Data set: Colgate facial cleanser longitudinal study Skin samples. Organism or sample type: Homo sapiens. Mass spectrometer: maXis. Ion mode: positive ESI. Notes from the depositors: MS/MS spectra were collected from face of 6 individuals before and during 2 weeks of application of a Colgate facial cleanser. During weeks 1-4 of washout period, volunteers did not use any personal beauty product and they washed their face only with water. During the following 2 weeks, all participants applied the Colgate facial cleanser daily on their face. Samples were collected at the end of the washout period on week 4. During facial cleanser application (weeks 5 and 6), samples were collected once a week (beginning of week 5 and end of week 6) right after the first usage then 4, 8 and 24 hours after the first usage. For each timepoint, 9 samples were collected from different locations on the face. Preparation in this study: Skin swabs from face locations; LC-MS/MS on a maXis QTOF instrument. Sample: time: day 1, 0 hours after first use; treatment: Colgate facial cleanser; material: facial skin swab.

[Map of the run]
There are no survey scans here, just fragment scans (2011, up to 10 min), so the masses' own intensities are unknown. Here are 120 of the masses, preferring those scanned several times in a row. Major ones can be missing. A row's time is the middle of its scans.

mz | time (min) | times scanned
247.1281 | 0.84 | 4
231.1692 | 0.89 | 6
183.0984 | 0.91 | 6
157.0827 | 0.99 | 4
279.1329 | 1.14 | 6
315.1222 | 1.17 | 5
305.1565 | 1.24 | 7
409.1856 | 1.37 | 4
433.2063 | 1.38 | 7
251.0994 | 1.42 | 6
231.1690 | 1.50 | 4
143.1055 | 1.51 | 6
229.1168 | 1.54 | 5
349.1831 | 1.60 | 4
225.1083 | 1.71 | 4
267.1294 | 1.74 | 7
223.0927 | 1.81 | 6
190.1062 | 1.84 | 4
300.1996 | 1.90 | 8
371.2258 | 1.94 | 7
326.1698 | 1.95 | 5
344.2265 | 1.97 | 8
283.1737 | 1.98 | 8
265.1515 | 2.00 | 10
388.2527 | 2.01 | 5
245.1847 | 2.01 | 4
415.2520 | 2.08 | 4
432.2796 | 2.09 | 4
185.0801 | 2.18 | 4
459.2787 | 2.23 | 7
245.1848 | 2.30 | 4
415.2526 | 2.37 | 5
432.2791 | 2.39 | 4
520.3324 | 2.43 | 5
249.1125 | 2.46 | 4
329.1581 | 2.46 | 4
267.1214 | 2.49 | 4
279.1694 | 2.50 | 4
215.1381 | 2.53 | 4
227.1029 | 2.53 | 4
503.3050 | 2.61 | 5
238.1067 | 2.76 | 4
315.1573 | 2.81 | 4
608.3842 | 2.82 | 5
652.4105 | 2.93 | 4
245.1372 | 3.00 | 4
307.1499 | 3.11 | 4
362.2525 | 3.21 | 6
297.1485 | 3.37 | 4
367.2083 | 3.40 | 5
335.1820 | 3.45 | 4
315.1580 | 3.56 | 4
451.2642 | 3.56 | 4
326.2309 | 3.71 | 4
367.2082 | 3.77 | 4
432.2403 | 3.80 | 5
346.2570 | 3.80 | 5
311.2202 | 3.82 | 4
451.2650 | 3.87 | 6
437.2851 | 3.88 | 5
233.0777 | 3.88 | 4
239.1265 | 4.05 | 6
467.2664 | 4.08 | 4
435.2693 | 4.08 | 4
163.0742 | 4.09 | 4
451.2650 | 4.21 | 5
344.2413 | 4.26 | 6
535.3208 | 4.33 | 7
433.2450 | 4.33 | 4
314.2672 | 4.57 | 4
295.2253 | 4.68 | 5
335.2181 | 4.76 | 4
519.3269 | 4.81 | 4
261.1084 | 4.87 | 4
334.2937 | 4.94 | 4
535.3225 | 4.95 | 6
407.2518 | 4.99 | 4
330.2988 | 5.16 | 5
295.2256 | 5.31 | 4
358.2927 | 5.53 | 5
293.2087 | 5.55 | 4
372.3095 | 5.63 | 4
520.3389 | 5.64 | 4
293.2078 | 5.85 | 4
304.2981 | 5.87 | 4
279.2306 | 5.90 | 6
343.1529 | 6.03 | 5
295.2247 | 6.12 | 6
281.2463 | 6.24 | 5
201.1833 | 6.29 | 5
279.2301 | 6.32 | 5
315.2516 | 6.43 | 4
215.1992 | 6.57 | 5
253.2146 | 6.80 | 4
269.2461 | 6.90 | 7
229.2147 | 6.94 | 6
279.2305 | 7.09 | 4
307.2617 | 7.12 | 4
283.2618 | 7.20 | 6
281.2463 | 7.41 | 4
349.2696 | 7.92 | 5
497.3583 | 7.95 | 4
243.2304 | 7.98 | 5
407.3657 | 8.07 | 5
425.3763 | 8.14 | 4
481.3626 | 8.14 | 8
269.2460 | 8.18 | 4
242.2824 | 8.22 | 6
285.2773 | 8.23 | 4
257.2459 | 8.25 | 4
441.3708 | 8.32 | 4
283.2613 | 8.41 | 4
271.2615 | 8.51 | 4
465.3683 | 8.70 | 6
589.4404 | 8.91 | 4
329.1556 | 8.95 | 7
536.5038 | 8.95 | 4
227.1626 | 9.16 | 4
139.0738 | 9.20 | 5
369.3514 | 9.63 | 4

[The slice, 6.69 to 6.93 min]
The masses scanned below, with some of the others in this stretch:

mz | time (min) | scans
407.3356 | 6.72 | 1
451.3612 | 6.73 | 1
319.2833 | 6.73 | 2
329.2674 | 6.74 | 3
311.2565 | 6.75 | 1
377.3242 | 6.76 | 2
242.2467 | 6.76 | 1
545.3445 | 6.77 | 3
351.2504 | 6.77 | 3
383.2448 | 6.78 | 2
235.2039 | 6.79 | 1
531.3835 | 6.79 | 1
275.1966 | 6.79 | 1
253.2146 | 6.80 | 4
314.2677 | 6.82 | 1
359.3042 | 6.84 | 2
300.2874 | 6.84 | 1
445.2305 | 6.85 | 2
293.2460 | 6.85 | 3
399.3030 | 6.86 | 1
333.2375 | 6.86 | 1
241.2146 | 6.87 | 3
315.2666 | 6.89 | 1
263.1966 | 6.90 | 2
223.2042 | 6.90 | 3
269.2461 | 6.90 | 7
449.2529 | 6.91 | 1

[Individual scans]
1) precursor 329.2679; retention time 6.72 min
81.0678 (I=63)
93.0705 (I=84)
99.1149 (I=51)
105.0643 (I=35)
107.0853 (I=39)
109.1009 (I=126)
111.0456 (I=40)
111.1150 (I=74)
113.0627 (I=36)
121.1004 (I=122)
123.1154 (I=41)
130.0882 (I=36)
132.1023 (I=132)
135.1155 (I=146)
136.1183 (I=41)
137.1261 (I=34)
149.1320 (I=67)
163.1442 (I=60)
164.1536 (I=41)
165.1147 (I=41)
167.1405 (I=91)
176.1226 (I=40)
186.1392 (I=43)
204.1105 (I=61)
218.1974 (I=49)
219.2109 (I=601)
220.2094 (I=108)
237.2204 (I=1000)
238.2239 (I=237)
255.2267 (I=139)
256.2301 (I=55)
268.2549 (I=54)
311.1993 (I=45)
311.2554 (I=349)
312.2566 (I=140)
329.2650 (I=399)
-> Likely the lipid MG 16:1 (C19H36O4, [M+H]+). Estimated probability 0.75.
Fragment ions: 329.2650 precursor; 311.2554 C19H35O3+ (H2O lost); 237.2204 C16H29O+ (C3H8O3 lost); 219.2109 C16H27+; 149.1320 C11H17+; 135.1155 C10H15+; 123.1154 C9H15+; 121.1004 C9H13+; 111.1150 C8H15+; 109.1009 C8H13+; 93.0705 C7H9+

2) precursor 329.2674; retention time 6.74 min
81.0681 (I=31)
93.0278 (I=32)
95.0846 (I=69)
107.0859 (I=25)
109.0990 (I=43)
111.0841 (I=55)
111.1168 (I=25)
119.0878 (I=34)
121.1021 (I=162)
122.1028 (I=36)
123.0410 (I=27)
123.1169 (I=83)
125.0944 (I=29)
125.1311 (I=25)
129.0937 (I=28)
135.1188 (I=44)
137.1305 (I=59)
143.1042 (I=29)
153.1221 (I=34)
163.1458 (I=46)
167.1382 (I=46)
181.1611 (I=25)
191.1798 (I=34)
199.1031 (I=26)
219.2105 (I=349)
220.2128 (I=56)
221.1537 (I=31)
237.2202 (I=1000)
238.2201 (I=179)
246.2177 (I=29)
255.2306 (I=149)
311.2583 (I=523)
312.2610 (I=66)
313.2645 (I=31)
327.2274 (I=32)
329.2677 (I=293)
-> Likely the lipid MG 16:1 (C19H36O4, [M+H]+). Estimated probability 0.76.
Fragment ions: 329.2677 precursor; 311.2583 C19H35O3+ (H2O lost); 255.2306 C16H31O2+ (C3H6O2 lost); 237.2202 C16H29O+ (C3H8O3 lost); 219.2105 C16H27+; 137.1305 C10H17+; 123.1169 C9H15+; 95.0846 C7H11+

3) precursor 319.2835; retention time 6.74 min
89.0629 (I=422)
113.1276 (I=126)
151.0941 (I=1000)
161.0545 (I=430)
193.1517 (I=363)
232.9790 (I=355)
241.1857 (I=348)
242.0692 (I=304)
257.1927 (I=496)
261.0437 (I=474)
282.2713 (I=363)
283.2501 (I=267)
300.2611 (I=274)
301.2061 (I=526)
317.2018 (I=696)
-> The ion is C18H39O4+. A better scan would help confirm this. Some main peaks are unassigned, so the spectrum may be mixed.

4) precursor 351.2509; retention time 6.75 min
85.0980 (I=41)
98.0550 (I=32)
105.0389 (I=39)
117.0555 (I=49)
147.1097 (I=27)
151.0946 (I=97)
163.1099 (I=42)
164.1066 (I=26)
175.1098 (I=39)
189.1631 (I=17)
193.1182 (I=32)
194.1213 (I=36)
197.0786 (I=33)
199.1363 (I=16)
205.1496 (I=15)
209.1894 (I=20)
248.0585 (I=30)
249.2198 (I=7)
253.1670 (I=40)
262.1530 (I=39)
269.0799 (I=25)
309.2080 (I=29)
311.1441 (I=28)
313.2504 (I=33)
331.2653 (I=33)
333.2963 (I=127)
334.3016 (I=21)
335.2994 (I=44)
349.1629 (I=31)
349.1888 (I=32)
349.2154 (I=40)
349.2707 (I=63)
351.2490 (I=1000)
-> Elutes with scan 1, and together they fit one molecule, C19H36O4, as [M+H]+ there and [M+Na]+ here. That would make the ion C19H36NaO4+.

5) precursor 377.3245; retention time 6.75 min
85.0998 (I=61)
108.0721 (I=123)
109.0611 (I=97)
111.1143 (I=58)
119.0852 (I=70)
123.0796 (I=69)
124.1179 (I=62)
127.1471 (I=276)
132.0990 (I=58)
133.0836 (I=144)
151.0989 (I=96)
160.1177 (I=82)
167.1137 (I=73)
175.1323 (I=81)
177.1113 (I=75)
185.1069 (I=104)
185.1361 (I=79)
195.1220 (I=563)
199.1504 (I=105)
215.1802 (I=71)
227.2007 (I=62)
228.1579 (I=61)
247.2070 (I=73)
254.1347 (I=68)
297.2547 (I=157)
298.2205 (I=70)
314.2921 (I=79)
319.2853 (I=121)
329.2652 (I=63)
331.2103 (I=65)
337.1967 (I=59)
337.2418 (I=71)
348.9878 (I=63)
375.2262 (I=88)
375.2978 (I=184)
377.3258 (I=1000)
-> The ion is C21H45O5+. A better scan would help confirm this.

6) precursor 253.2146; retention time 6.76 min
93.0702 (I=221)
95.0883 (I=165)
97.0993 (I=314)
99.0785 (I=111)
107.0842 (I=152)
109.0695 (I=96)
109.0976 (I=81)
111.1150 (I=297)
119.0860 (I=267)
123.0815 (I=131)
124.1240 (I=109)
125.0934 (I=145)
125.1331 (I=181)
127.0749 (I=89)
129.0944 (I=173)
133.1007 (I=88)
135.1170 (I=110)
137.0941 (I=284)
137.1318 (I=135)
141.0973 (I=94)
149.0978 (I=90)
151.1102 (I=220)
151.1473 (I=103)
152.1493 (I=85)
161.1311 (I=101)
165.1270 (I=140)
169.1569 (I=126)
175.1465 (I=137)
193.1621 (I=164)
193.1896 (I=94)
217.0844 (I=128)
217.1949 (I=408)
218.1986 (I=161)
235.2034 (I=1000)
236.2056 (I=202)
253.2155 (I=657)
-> The ion is C16H29O2+. Estimated probability 0.99.
Fragment ions: 253.2155 precursor; 235.2034 C16H27O+ (H2O lost); 217.1949 C16H25+ (2 H2O lost); 175.1465 C13H19+; 169.1569 C11H21O+ (C5H8O lost); 165.1270 C11H17O+ (C5H12O lost); 151.1473 C11H19+; 151.1102 C10H15O+; 137.1318 C10H17+; 137.0941 C9H13O+; 135.1170 C10H15+; 133.1007 C10H13+; 127.0749 C7H11O2+; 125.1331 C9H17+; 119.0860 C9H11+; 111.1150 C8H15+; 107.0842 C8H11+; 93.0702 C7H9+

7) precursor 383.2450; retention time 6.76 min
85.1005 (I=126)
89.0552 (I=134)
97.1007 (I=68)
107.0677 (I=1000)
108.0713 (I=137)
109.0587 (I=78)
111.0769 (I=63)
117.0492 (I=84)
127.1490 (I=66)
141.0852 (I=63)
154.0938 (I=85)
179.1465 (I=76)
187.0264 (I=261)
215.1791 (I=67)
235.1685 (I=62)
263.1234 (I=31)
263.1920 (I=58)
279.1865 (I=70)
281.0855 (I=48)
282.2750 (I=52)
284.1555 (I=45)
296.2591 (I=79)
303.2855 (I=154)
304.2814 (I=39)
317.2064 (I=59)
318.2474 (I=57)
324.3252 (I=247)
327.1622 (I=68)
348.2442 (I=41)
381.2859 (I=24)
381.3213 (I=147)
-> The ion is C18H39O6S+. A better scan would help confirm this. Some main peaks are unassigned, so the spectrum may be mixed.

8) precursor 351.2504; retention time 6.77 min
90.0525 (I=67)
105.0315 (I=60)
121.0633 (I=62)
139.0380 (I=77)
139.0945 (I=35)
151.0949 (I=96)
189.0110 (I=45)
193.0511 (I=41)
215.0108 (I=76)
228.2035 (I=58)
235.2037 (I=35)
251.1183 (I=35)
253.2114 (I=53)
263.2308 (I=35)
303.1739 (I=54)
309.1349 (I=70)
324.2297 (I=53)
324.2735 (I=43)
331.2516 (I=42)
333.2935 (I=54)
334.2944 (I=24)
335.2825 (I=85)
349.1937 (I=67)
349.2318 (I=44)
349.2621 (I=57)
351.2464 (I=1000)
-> Comes out with scan 1, and together they fit one molecule, C19H36O4, as [M+H]+ there and [M+Na]+ here. That would make the ion C19H36NaO4+.

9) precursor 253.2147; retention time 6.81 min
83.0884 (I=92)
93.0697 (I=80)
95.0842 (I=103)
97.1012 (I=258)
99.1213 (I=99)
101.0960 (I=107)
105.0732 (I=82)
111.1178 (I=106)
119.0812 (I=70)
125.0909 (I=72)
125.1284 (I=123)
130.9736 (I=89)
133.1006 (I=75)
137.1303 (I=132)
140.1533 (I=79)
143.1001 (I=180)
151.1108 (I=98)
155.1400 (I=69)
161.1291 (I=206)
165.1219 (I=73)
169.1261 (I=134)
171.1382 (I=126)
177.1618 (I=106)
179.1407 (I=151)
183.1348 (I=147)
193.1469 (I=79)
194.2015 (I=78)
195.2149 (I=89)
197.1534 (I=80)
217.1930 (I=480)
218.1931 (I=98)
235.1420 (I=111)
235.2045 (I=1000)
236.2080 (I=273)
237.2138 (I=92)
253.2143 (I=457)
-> The ion is C16H29O2+. Estimated probability 0.99.
Fragment ions: 253.2143 precursor; 235.2045 C16H27O+ (H2O lost); 217.1930 C16H25+ (2 H2O lost); 197.1534 C12H21O2+ (C4H8 lost); 179.1407 C12H19O+ (C4H10O lost); 177.1618 C13H21+ (C3H8O2 lost); 171.1382 C10H19O2+ (C6H10 lost); 151.1108 C10H15O+; 133.1006 C10H13+; 101.0960 C6H13O+; 97.1012 C7H13+; 95.0842 C7H11+; 93.0697 C7H9+

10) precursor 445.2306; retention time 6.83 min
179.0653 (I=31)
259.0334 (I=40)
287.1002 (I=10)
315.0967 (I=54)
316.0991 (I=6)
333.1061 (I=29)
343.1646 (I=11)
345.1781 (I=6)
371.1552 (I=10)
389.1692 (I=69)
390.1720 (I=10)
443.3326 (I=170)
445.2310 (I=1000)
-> Tentative composition C20H39NaO7P+.

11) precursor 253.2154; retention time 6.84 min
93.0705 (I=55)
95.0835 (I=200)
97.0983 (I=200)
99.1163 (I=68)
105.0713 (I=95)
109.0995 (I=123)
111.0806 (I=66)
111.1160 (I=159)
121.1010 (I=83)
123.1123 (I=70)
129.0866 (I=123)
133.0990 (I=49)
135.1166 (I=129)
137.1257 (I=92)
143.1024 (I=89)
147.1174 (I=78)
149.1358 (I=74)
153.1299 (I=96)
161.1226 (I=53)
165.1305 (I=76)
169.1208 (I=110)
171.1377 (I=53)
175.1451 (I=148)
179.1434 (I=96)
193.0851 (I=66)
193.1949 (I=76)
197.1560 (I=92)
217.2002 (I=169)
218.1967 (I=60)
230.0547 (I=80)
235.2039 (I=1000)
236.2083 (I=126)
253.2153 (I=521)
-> A weak lead: FA 16:2, C16H28O2, [M+H]+. Estimated probability 0.58.
Fragment ions: 253.2153 precursor; 235.2039 C16H27O+ (H2O lost); 193.1949 C14H25+ (C2H4O2 lost); 179.1434 C12H19O+ (C4H10O lost); 171.1377 C10H19O2+ (C6H10 lost); 169.1208 C10H17O2+ (C6H12 lost); 135.1166 C10H15+; 121.1010 C9H13+; 111.1160 C8H15+; 111.0806 C7H11O+; 109.0995 C8H13+; 99.1163 C7H15+; 93.0705 C7H9+

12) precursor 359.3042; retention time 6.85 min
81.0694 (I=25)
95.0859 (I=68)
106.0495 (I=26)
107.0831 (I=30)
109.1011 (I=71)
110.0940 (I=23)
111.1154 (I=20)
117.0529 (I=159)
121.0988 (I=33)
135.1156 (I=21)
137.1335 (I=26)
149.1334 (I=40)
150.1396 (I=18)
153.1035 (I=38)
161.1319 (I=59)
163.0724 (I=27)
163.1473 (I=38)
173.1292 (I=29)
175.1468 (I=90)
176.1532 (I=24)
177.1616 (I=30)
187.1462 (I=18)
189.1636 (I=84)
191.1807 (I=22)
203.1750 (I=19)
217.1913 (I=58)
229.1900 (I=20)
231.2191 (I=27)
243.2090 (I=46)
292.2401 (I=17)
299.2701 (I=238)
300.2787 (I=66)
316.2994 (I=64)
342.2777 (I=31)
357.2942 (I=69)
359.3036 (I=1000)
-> Ion C23H39N2O+, likely [M+H]+ of C23H38N2O; structure open. Estimated probability 0.80.
Fragment ions: 359.3036 precursor; 342.2777 C23H36NO+ (NH3 lost); 316.2994 C22H38N+ (HNCO lost); 299.2701 C22H35+ (CH4N2O lost); 243.2090 C18H27+; 189.1636 C14H21+; 187.1462 C14H19+; 177.1616 C13H21+; 175.1468 C13H19+; 163.1473 C12H19+; 161.1319 C12H17+; 135.1156 C10H15+; 111.1154 C8H15+; 109.1011 C8H13+; 95.0859 C7H11+; 81.0694 C6H9+

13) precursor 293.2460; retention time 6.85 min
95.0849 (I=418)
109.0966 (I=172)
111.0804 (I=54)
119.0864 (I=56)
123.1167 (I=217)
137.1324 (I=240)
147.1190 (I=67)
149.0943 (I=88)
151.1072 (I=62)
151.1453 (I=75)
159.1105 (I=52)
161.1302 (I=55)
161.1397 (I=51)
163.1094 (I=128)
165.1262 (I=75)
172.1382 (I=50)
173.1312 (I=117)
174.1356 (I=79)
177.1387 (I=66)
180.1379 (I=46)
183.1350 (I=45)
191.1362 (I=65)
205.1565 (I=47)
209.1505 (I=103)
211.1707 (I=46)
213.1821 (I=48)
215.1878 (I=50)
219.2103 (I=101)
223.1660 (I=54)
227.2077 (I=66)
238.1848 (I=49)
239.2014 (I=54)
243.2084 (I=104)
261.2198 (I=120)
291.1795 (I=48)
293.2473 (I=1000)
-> The ion is C19H33O2+.

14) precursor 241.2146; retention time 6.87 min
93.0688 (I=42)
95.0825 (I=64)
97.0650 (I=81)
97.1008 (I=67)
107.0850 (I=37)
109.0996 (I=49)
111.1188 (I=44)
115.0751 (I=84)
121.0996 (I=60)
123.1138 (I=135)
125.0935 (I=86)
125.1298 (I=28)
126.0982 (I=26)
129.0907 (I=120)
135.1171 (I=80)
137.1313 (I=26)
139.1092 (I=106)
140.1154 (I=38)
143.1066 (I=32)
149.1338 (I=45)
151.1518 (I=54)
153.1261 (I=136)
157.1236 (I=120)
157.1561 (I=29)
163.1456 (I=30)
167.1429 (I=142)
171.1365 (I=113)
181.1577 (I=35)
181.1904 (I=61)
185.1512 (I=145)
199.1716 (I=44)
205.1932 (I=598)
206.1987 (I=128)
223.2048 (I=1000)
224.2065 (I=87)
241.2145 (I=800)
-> Ion C15H29O2+, likely [M+H]+ of C15H28O2; structure open. Estimated probability 0.94.
Fragment ions: 241.2145 precursor; 223.2048 C15H27O+ (H2O lost); 205.1932 C15H25+ (2 H2O lost); 185.1512 C11H21O2+ (C4H8 lost); 171.1365 C10H19O2+ (C5H10 lost); 167.1429 C11H19O+ (C4H10O lost); 153.1261 C10H17O+ (C5H12O lost); 129.0907 C7H13O2+; 121.0996 C9H13+; 115.0751 C6H11O2+; 109.0996 C8H13+; 97.1008 C7H13+; 97.0650 C6H9O+; 93.0688 C7H9+

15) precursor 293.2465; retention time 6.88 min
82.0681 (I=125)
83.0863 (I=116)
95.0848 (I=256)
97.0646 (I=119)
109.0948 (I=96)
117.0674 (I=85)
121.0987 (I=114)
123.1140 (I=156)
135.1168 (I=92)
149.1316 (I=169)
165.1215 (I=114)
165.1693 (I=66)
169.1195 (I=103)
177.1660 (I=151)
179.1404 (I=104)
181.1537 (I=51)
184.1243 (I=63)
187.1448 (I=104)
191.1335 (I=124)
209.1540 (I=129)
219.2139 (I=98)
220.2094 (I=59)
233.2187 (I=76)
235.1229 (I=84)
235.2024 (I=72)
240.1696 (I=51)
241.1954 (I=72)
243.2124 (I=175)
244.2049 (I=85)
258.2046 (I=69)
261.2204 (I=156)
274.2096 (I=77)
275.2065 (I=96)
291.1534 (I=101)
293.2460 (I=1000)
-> The ion is C19H33O2+.

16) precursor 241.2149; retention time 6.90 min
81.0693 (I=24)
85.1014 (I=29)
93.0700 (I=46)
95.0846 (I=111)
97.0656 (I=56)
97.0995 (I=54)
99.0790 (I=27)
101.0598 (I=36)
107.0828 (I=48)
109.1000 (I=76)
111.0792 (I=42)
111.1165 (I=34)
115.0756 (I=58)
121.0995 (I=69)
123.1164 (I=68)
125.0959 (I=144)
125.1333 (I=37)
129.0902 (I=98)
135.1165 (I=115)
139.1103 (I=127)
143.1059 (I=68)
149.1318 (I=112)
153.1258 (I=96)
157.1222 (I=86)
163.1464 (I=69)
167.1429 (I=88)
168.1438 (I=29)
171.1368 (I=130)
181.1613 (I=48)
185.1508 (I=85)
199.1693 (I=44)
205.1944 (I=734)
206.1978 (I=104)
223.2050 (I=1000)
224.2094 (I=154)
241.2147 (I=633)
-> Ion C15H29O2+, likely [M+H]+ of C15H28O2; structure open. Estimated probability 0.94.
Fragment ions: 241.2147 precursor; 223.2050 C15H27O+ (H2O lost); 205.1944 C15H25+ (2 H2O lost); 199.1693 C12H23O2+ (C3H6 lost); 171.1368 C10H19O2+ (C5H10 lost); 167.1429 C11H19O+ (C4H10O lost); 163.1464 C12H19+; 157.1222 C9H17O2+ (C6H12 lost); 153.1258 C10H17O+ (C5H12O lost); 143.1059 C8H15O2+ (C7H14 lost); 139.1103 C9H15O+; 129.0902 C7H13O2+; 125.0959 C8H13O+; 123.1164 C9H15+; 121.0995 C9H13+; 115.0756 C6H11O2+; 111.0792 C7H11O+; 109.1000 C8H13+; 97.0995 C7H13+; 97.0656 C6H9O+; 95.0846 C7H11+; 93.0700 C7H9+

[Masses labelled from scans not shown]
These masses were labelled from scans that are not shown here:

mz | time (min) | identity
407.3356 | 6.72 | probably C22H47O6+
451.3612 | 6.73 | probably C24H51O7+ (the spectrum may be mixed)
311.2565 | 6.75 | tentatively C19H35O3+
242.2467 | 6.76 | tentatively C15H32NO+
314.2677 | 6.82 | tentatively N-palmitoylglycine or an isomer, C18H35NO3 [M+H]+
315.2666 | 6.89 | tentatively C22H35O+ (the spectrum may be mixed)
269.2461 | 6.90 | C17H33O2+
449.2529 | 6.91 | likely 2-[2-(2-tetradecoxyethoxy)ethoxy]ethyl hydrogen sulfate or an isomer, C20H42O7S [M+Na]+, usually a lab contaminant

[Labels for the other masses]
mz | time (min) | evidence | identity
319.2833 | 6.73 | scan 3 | probably C18H39O4+ (the spectrum may be mixed)
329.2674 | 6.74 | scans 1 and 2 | likely MG 16:1, C19H36O4 [M+H]+
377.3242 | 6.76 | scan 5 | probably C21H45O5+
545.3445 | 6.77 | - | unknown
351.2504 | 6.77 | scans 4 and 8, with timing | probably [M+Na]+ of the molecule that gives 329.2674 (likely MG 16:1)
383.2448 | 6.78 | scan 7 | probably C18H39O6S+ (the spectrum may be mixed)
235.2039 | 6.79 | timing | probably [M+H-H2O]+ of the molecule that gives 253.2146 (tentatively FA 16:2)
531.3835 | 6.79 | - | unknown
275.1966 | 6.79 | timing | probably [M+Na]+ of the molecule that gives 253.2146 (tentatively FA 16:2)
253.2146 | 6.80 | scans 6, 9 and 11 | tentatively FA 16:2, C16H28O2 [M+H]+
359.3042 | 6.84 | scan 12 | probably C23H38N2O [M+H]+
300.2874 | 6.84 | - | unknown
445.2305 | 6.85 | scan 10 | tentatively C20H39NaO7P+
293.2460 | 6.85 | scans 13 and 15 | probably C19H33O2+
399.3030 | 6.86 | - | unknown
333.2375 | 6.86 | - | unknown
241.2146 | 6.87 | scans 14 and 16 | probably C15H28O2 [M+H]+
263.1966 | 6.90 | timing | probably [M+Na]+ of the molecule that gives 241.2146 (C15H28O2)
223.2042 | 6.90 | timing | probably [M+H-H2O]+ of the molecule that gives 241.2146 (C15H28O2)

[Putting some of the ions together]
- At 6.74 min, 2 masses probably come from one molecule, likely MG 16:1 (C19H36O4): 329.2674 [M+H]+ and 351.2504 [M+Na]+.
- At 6.80 min, 3 masses probably come from one molecule, tentatively FA 16:2 (C16H28O2): 253.2146 [M+H]+, 275.1966 [M+Na]+ and 235.2039 [M+H-H2O]+.
- At 6.87 min, 3 masses probably come from one molecule, C15H28O2: 241.2146 [M+H]+, 263.1966 [M+Na]+ and 223.2042 [M+H-H2O]+.